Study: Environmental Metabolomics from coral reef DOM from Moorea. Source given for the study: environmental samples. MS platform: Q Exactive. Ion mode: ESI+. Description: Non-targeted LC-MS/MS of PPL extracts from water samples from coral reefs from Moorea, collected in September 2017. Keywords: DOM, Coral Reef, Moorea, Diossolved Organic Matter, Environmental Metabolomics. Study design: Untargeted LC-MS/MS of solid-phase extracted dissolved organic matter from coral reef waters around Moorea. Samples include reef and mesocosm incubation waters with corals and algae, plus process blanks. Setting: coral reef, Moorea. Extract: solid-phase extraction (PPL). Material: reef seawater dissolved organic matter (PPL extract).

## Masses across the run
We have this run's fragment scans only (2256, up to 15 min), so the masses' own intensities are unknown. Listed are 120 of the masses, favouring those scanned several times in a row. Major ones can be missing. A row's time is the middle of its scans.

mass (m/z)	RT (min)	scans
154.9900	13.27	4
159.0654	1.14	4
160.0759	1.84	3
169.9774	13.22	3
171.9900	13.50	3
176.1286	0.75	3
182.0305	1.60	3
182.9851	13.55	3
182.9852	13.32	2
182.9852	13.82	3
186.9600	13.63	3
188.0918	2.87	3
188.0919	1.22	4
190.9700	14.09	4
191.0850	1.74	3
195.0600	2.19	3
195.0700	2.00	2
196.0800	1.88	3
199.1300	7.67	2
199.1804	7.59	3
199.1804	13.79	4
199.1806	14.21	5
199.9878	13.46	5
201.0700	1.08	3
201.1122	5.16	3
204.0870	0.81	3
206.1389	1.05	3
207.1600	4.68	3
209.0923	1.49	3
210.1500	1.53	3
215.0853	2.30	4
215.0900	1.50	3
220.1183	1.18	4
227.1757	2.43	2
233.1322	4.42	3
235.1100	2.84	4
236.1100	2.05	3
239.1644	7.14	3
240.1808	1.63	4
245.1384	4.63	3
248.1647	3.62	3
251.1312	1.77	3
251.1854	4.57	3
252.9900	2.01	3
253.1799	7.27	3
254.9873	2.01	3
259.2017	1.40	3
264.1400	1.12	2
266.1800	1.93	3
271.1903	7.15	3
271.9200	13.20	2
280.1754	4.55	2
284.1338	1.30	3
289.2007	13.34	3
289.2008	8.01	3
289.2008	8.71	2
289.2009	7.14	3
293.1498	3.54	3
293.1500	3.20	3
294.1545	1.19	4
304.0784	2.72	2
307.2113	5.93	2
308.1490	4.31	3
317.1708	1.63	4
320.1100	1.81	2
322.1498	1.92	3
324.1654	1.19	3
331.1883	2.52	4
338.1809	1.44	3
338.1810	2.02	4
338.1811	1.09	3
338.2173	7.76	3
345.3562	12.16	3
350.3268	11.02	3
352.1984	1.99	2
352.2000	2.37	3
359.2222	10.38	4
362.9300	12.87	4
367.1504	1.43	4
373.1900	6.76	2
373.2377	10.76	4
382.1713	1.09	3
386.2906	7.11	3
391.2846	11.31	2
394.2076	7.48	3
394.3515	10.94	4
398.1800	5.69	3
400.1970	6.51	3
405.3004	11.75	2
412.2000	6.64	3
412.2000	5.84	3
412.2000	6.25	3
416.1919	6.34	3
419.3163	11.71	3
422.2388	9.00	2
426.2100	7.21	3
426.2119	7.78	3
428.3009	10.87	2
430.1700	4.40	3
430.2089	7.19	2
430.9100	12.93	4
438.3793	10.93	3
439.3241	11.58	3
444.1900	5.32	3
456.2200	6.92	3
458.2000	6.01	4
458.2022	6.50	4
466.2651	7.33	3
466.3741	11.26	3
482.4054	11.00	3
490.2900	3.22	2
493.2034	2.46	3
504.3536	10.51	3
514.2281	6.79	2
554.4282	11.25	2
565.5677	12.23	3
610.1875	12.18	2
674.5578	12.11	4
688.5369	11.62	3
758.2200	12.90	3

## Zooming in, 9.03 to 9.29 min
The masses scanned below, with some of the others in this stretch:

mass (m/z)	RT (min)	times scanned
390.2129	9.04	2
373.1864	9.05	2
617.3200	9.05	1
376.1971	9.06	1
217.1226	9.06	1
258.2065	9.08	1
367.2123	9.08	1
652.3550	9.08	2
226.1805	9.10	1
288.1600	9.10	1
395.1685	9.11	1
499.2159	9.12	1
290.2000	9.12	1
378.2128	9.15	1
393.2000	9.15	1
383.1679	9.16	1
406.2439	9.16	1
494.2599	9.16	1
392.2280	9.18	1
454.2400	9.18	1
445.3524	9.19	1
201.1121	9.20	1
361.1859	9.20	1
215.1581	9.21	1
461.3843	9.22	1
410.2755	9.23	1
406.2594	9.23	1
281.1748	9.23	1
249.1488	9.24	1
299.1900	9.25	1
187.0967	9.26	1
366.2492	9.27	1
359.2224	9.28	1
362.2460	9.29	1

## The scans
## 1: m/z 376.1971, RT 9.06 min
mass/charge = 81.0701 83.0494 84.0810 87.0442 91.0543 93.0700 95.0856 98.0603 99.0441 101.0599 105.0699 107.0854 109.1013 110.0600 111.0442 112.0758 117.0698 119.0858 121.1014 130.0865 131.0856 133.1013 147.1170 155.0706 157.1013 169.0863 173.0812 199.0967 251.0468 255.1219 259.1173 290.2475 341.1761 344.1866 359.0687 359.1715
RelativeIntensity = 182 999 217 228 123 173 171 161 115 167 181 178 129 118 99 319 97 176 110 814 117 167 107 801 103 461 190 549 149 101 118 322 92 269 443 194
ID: Ion formula probably C17H30NO8+. Estimated probability 0.54.
Peaks: 81.0701 C6H9+ | 83.0494 C5H7O+ | 84.0810 C5H10N+ | 87.0442 C4H7O2+ | 91.0543 C7H7+ | 93.0700 C7H9+ | 95.0856 C7H11+ | 98.0603 C5H8NO+ | 99.0441 C5H7O2+ | 101.0599 C5H9O2+ | 105.0699 C8H9+ | 107.0854 C8H11+ | 109.1013 C8H13+ | 110.0600 C6H8NO+ | 111.0442 C6H7O2+ | 112.0758 C6H10NO+ | 117.0698 C9H9+ | 119.0858 C9H11+ | 121.1014 C9H13+ | 130.0865 C6H12NO2+ | 131.0856 C10H11+ | 133.1013 C10H13+ | 147.1170 C11H15+ | 155.0706 C8H11O3+ | 157.1013 C12H13+ | 169.0863 C9H13O3+ | 173.0812 C8H13O4+ | 199.0967 C10H15O4+ (loss of C7H15NO4) | 255.1219 C13H19O5+ (loss of C4H11NO3) | 259.1173 C12H19O6+ (loss of C5H11NO2) | 359.1715 C17H27O8+ (loss of NH3)

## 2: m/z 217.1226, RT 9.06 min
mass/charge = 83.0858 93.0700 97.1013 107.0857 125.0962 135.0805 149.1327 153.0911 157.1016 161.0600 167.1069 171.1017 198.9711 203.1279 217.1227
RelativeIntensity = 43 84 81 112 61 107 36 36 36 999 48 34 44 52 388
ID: The ion is C14H17O2+. Estimated probability 1.00.
Peaks: 83.0858 C6H11+ (loss of C8H6O2) | 93.0700 C7H9+ (loss of C7H8O2) | 97.1013 C7H13+ (loss of C7H4O2) | 107.0857 C8H11+ (loss of C6H6O2) | 125.0962 C8H13O+ (loss of C6H4O) | 135.0805 C9H11O+ (loss of C5H6O) | 161.0600 C10H9O2+ (loss of C4H8) | 167.1069 C10H15O2+ (loss of C4H2) | 217.1227 C14H17O2+ (precursor)

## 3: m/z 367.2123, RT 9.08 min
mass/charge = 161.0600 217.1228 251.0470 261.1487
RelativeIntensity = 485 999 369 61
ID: Likely formula C20H30O6 ([M+H]+, ion C20H31O6+). Estimated probability 0.73.
Peaks: 161.0600 C10H9O2+ | 217.1228 C14H17O2+ (loss of C6H14O4) | 261.1487 C16H21O3+ (loss of C4H10O3)

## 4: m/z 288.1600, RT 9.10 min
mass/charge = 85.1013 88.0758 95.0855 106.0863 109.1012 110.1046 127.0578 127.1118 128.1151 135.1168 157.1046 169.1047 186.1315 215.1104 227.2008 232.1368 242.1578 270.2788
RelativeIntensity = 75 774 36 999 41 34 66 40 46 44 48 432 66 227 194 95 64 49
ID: By mass alone: 106.0863 C4H12NO2+, 88.0758 C4H10NO+, 85.1013 C6H13+. Formula: undetermined. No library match.

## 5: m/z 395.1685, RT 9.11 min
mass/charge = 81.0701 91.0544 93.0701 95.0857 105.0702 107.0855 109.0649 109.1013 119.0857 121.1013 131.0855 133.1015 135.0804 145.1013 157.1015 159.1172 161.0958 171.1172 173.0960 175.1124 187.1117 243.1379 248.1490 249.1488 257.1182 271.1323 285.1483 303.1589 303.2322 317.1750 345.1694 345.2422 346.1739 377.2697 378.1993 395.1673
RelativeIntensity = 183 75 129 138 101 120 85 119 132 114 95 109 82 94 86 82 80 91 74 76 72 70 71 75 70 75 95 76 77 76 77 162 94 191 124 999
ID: Ion formula probably C18H28NaO8+. This scan alone may not settle the call. Estimated probability 0.80.
Peaks: 81.0701 C6H9+ | 91.0544 C7H7+ | 93.0701 C7H9+ | 95.0857 C7H11+ | 105.0702 C8H9+ | 107.0855 C8H11+ | 109.0649 C7H9O+ | 109.1013 C8H13+ | 119.0857 C9H11+ | 121.1013 C9H13+ | 131.0855 C10H11+ | 133.1015 C10H13+ | 135.0804 C9H11O+ | 145.1013 C11H13+ | 157.1015 C12H13+ | 159.1172 C12H15+ | 161.0958 C11H13O+ | 171.1172 C13H15+ | 173.0960 C12H13O+ | 175.1124 C12H15O+ | 187.1117 C13H15O+ | 243.1379 C16H19O2+ | 249.1488 C15H21O3+ (loss of C3H7NaO5) | 257.1182 C16H17O3+ | 271.1323 C17H19O3+ | 303.1589 C18H23O4+ | 395.1673 C18H28NaO8+ (precursor)

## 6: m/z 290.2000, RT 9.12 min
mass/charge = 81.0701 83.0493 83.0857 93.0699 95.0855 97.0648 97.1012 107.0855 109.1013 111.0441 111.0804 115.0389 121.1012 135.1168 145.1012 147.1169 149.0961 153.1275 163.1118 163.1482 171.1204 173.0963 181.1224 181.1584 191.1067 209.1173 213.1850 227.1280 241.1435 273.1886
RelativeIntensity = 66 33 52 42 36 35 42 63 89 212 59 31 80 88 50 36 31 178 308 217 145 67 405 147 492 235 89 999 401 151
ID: By mass alone: 153.1275 C10H17O+, 111.0804 C7H11O+, 109.1013 C8H13+, 83.0857 C6H11+, 81.0701 C6H9+. Formula: undetermined. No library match.

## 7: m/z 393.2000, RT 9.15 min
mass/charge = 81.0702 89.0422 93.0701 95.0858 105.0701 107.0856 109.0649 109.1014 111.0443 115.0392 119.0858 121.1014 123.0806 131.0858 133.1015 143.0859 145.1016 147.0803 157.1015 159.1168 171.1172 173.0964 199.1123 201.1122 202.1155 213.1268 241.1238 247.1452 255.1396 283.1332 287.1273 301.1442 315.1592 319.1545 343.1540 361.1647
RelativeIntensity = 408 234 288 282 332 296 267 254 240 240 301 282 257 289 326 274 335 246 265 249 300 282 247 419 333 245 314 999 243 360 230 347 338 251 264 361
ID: By mass alone: 171.1172 C13H15+, 159.1168 C12H15+, 157.1015 C12H13+, 145.1016 C11H13+, 143.0859 C11H11+, 133.1015 C10H13+, 131.0858 C10H11+, 123.0806 C8H11O+, 121.1014 C9H13+, 119.0858 C9H11+, 115.0392 C5H7O3+, 111.0443 C6H7O2+, 109.1014 C8H13+, 109.0649 C7H9O+, 107.0856 C8H11+, 105.0701 C8H9+, 95.0858 C7H11+, 93.0701 C7H9+, 81.0702 C6H9+. Formula: undetermined. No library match.

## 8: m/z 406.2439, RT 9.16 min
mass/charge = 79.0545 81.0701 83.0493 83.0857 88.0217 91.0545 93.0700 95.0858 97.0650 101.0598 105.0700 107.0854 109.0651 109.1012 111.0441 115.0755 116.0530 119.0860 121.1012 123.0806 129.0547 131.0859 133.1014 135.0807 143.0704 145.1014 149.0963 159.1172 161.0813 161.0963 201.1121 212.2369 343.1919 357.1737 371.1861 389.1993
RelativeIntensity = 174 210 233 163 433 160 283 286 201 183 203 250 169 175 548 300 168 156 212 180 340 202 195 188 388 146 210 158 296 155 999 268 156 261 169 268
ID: The ion is C19H36NO8+. Estimated probability 0.99.
Peaks: 79.0545 C6H7+ | 81.0701 C6H9+ | 83.0493 C5H7O+ | 83.0857 C6H11+ | 91.0545 C7H7+ | 93.0700 C7H9+ | 95.0858 C7H11+ | 97.0650 C6H9O+ | 101.0598 C5H9O2+ | 105.0700 C8H9+ | 107.0854 C8H11+ | 109.0651 C7H9O+ | 109.1012 C8H13+ | 111.0441 C6H7O2+ | 115.0755 C6H11O2+ | 119.0860 C9H11+ | 121.1012 C9H13+ | 123.0806 C8H11O+ | 129.0547 C6H9O3+ | 131.0859 C10H11+ | 133.1014 C10H13+ | 135.0807 C9H11O+ | 143.0704 C7H11O3+ | 145.1014 C11H13+ | 149.0963 C10H13O+ | 159.1172 C12H15+ | 161.0813 C7H13O4+ | 161.0963 C11H13O+ | 201.1121 C10H17O4+ | 212.2369 C14H30N+ (loss of C5H6O8)

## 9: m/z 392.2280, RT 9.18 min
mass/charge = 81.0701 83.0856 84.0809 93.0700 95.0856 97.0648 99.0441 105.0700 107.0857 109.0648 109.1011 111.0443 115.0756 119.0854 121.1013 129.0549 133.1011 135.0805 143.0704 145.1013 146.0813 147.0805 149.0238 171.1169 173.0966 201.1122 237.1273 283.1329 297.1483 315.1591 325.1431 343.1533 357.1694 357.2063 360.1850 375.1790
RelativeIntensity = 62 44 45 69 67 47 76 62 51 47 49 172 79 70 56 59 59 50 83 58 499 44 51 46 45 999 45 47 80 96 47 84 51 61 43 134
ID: Ion formula probably C18H34NO8+. Estimated probability 0.75.
Peaks: 81.0701 C6H9+ | 83.0856 C6H11+ | 93.0700 C7H9+ | 95.0856 C7H11+ | 97.0648 C6H9O+ | 99.0441 C5H7O2+ | 105.0700 C8H9+ | 107.0857 C8H11+ | 109.0648 C7H9O+ | 109.1011 C8H13+ | 111.0443 C6H7O2+ | 115.0756 C6H11O2+ | 119.0854 C9H11+ | 121.1013 C9H13+ | 129.0549 C6H9O3+ | 133.1011 C10H13+ | 135.0805 C9H11O+ | 143.0704 C7H11O3+ | 145.1013 C11H13+ | 147.0805 C10H11O+ | 149.0238 C8H5O3+ | 171.1169 C13H15+ | 173.0966 C12H13O+ | 201.1122 C10H17O4+ (loss of C8H17NO4)

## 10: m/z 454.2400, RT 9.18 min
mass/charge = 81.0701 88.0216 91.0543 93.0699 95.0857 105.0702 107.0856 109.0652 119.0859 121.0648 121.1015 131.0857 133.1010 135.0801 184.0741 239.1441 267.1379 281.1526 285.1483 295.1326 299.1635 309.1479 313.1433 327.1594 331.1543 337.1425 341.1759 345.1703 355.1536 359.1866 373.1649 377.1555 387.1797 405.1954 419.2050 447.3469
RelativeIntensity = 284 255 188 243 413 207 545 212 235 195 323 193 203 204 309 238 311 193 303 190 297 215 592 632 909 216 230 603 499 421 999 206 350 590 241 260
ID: By mass alone: 133.1010 C10H13+, 131.0857 C10H11+, 121.1015 C9H13+, 121.0648 C8H9O+, 119.0859 C9H11+, 109.0652 C7H9O+, 107.0856 C8H11+, 105.0702 C8H9+, 95.0857 C7H11+, 93.0699 C7H9+, 91.0543 C7H7+, 81.0701 C6H9+. Possible markers: 91.0543 (benzyl or tropylium). Formula: undetermined. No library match.

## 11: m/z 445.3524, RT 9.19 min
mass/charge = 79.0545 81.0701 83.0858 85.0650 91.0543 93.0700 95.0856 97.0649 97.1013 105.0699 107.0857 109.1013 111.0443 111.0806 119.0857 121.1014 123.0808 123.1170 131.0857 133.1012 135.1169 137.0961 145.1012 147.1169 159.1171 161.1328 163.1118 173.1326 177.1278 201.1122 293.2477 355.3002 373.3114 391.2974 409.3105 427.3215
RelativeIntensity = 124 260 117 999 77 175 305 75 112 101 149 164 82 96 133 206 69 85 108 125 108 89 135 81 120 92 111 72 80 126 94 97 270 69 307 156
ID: By mass alone: 173.1326 C13H17+, 163.1118 C11H15O+, 161.1328 C12H17+, 159.1171 C12H15+, 147.1169 C11H15+, 145.1012 C11H13+, 137.0961 C9H13O+, 135.1169 C10H15+, 133.1012 C10H13+, 131.0857 C10H11+, 123.1170 C9H15+, 123.0808 C8H11O+, 121.1014 C9H13+, 119.0857 C9H11+, 111.0806 C7H11O+, 111.0443 C6H7O2+, 109.1013 C8H13+, 107.0857 C8H11+, 105.0699 C8H9+, 97.1013 C7H13+, 97.0649 C6H9O+, 95.0856 C7H11+, 93.0700 C7H9+, 91.0543 C7H7+, 85.0650 C5H9O+, 83.0858 C6H11+, 81.0701 C6H9+, 79.0545 C6H7+. Formula: undetermined. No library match.

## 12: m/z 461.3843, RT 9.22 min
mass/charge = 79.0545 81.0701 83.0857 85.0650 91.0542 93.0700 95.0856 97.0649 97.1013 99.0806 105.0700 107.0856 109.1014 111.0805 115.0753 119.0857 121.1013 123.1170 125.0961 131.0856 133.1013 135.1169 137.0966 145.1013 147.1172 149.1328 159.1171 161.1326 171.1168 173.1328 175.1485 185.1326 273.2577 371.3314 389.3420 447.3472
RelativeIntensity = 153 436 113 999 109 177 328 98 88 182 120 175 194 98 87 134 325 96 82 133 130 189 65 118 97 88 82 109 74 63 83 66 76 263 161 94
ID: Likely formula C26H52O6 ([M+H]+, ion C26H53O6+). Estimated probability 0.84.
Chance of each structure for C26H52O6 [M+H]+: 0.10 2,16,17,21-tetrahydroxyhexacosanoic acid, CCCCCC(O)CCCC(O)C(O)CCCCCCCCCCCCCC(O)C(=O)O | 0.03 [1,2,2,3,3-pentakis(hydroxymethyl)cycloicosyl]methanol, OCC1(CO)CCCCCCCCCCCCCCCCCC(CO)(CO)C1(CO)CO | 0.87 not listed
Peaks: 79.0545 C6H7+ | 81.0701 C6H9+ | 83.0857 C6H11+ | 85.0650 C5H9O+ | 91.0542 C7H7+ | 93.0700 C7H9+ | 95.0856 C7H11+ | 97.0649 C6H9O+ | 97.1013 C7H13+ | 99.0806 C6H11O+ | 105.0700 C8H9+ | 107.0856 C8H11+ | 109.1014 C8H13+ | 111.0805 C7H11O+ | 115.0753 C6H11O2+ | 119.0857 C9H11+ | 121.1013 C9H13+ | 123.1170 C9H15+ | 125.0961 C8H13O+ | 131.0856 C10H11+ | 133.1013 C10H13+ | 135.1169 C10H15+ | 137.0966 C9H13O+ | 145.1013 C11H13+ | 147.1172 C11H15+ | 149.1328 C11H17+ | 159.1171 C12H15+ | 161.1326 C12H17+ | 171.1168 C13H15+ | 173.1328 C13H17+ | 175.1485 C13H19+ | 185.1326 C14H17+ | 371.3314 C26H43O+ | 389.3420 C26H45O2+

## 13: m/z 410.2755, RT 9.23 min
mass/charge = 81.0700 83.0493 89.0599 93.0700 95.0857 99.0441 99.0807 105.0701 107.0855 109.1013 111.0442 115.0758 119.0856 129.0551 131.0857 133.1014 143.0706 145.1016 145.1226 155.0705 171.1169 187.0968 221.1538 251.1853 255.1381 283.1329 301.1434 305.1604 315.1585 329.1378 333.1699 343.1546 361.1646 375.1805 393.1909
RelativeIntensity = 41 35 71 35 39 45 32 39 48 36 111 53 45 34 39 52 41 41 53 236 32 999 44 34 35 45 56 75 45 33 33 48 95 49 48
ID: [M+NH4]+ of C19H36O8; a weak lead is CCCCCOCCOCCOCCOCCOC(=O)CCCCC(=O)O or something close to it. Estimated probability 0.51.
Peaks: 81.0700 C6H9+ | 89.0599 C4H9O2+ | 99.0441 C5H7O2+ | 107.0855 C8H11+ | 111.0442 C6H7O2+ | 115.0758 C6H11O2+ | 119.0856 C9H11+ | 133.1014 C10H13+ | 143.0706 C7H11O3+ | 145.1016 C11H13+ | 145.1226 C8H17O2+ | 155.0705 C8H11O3+ | 187.0968 C9H15O4+ | 221.1538 C14H21O2+

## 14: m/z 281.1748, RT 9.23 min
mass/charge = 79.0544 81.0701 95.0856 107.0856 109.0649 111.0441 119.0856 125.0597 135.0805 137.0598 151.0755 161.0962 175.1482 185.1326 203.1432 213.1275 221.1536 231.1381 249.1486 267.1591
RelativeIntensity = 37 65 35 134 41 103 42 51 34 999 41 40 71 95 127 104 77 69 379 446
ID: Likely formula C16H24O4 ([M+H]+, ion C16H25O4+). Estimated probability 0.86.
Peaks: 81.0701 C6H9+ | 107.0856 C8H11+ (loss of C8H14O4) | 109.0649 C7H9O+ (loss of C9H16O3) | 111.0441 C6H7O2+ (loss of C10H18O2) | 119.0856 C9H11+ (loss of C7H14O4) | 125.0597 C7H9O2+ (loss of C9H16O2) | 137.0598 C8H9O2+ (loss of C8H16O2) | 151.0755 C9H11O2+ (loss of C7H14O2) | 175.1482 C13H19+ (loss of C3H6O4) | 185.1326 C14H17+ | 203.1432 C14H19O+ (loss of C2H6O3) | 213.1275 C15H17O+ | 221.1536 C14H21O2+ (loss of C2H4O2) | 231.1381 C15H19O2+ | 249.1486 C15H21O3+ (loss of CH4O) | 267.1591 C15H23O4+ (loss of CH2)

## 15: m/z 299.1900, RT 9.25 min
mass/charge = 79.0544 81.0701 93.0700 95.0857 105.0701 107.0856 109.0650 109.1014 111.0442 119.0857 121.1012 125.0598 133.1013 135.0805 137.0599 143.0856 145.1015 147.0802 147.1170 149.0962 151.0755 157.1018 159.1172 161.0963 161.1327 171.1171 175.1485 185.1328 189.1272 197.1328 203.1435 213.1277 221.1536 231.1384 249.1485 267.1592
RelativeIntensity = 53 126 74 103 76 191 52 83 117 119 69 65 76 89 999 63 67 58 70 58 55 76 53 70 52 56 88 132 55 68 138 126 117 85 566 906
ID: By mass alone: 161.1327 C12H17+, 149.0962 C10H13O+, 147.1170 C11H15+, 135.0805 C9H11O+, 133.1013 C10H13+, 121.1012 C9H13+, 119.0857 C9H11+, 109.1014 C8H13+, 109.0650 C7H9O+, 107.0856 C8H11+, 105.0701 C8H9+, 95.0857 C7H11+, 93.0700 C7H9+, 81.0701 C6H9+, 79.0544 C6H7+. Formula: undetermined. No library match.

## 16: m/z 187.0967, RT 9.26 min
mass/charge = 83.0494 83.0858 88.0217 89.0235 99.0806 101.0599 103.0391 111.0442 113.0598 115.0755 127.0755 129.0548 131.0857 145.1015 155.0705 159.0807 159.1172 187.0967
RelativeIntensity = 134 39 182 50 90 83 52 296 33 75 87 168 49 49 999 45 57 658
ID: Likely formula C9H14O4 ([M+H]+, ion C9H15O4+). Estimated probability 0.73.
Peaks: 83.0494 C5H7O+ (loss of C4H8O3) | 99.0806 C6H11O+ (loss of C3H4O3) | 101.0599 C5H9O2+ (loss of C4H6O2) | 103.0391 C4H7O3+ (loss of C5H8O) | 111.0442 C6H7O2+ (loss of C3H8O2) | 115.0755 C6H11O2+ (loss of C3H4O2) | 127.0755 C7H11O2+ (loss of C2H4O2) | 129.0548 C6H9O3+ (loss of C3H6O) | 155.0705 C8H11O3+ (loss of CH4O) | 187.0967 C9H15O4+ (precursor)

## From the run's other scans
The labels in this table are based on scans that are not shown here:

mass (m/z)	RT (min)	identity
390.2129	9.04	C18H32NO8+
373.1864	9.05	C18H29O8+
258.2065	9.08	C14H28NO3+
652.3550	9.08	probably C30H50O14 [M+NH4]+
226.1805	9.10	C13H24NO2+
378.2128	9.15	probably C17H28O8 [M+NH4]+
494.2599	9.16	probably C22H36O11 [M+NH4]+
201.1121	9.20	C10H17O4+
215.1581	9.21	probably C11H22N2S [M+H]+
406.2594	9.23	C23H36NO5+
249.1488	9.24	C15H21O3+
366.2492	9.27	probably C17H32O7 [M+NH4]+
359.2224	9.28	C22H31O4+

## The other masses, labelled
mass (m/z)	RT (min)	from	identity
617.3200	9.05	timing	probably [M+H-H2O]+ of the molecule that gives 652.3550 (C30H50O14)
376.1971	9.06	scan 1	tentatively C17H30NO8+
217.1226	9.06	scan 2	C14H17O2+
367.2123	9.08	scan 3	probably C20H30O6 [M+H]+
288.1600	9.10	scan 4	not assigned
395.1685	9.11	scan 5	tentatively C18H28NaO8+
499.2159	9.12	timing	probably [M+Na]+ of the molecule that gives 494.2599 (C22H36O11)
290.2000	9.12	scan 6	not assigned
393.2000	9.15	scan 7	not assigned
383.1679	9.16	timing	probably [M+Na]+ of the molecule that gives 378.2128 (C17H28O8)
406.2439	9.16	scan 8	C19H36NO8+
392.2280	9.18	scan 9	tentatively C18H34NO8+
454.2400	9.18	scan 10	not assigned
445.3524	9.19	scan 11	not assigned
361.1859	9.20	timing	probably [M+H]+ of the molecule that gives 378.2128 (C17H28O8)
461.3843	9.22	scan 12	probably C26H52O6 [M+H]+
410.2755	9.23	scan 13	tentatively CCCCCOCCOCCOCCOCCOC(=O)CCCCC(=O)O or an isomer, C19H36O8 [M+NH4]+, usually a lab contaminant
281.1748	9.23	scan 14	probably C16H24O4 [M+H]+
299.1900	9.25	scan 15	not assigned
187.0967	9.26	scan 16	probably C9H14O4 [M+H]+
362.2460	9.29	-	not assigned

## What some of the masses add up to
- At 9.08 min, 2 masses probably come from one molecule, C30H50O14: 652.3550 [M+NH4]+ and 617.3200 [M+H-H2O]+.
- At 9.15 min, 3 masses probably come from one molecule, C17H28O8: 378.2128 [M+NH4]+, 361.1859 [M+H]+ and 383.1679 [M+Na]+.
- At 9.16 min, 2 masses probably come from one molecule, C22H36O11: 494.2599 [M+NH4]+ and 499.2159 [M+Na]+.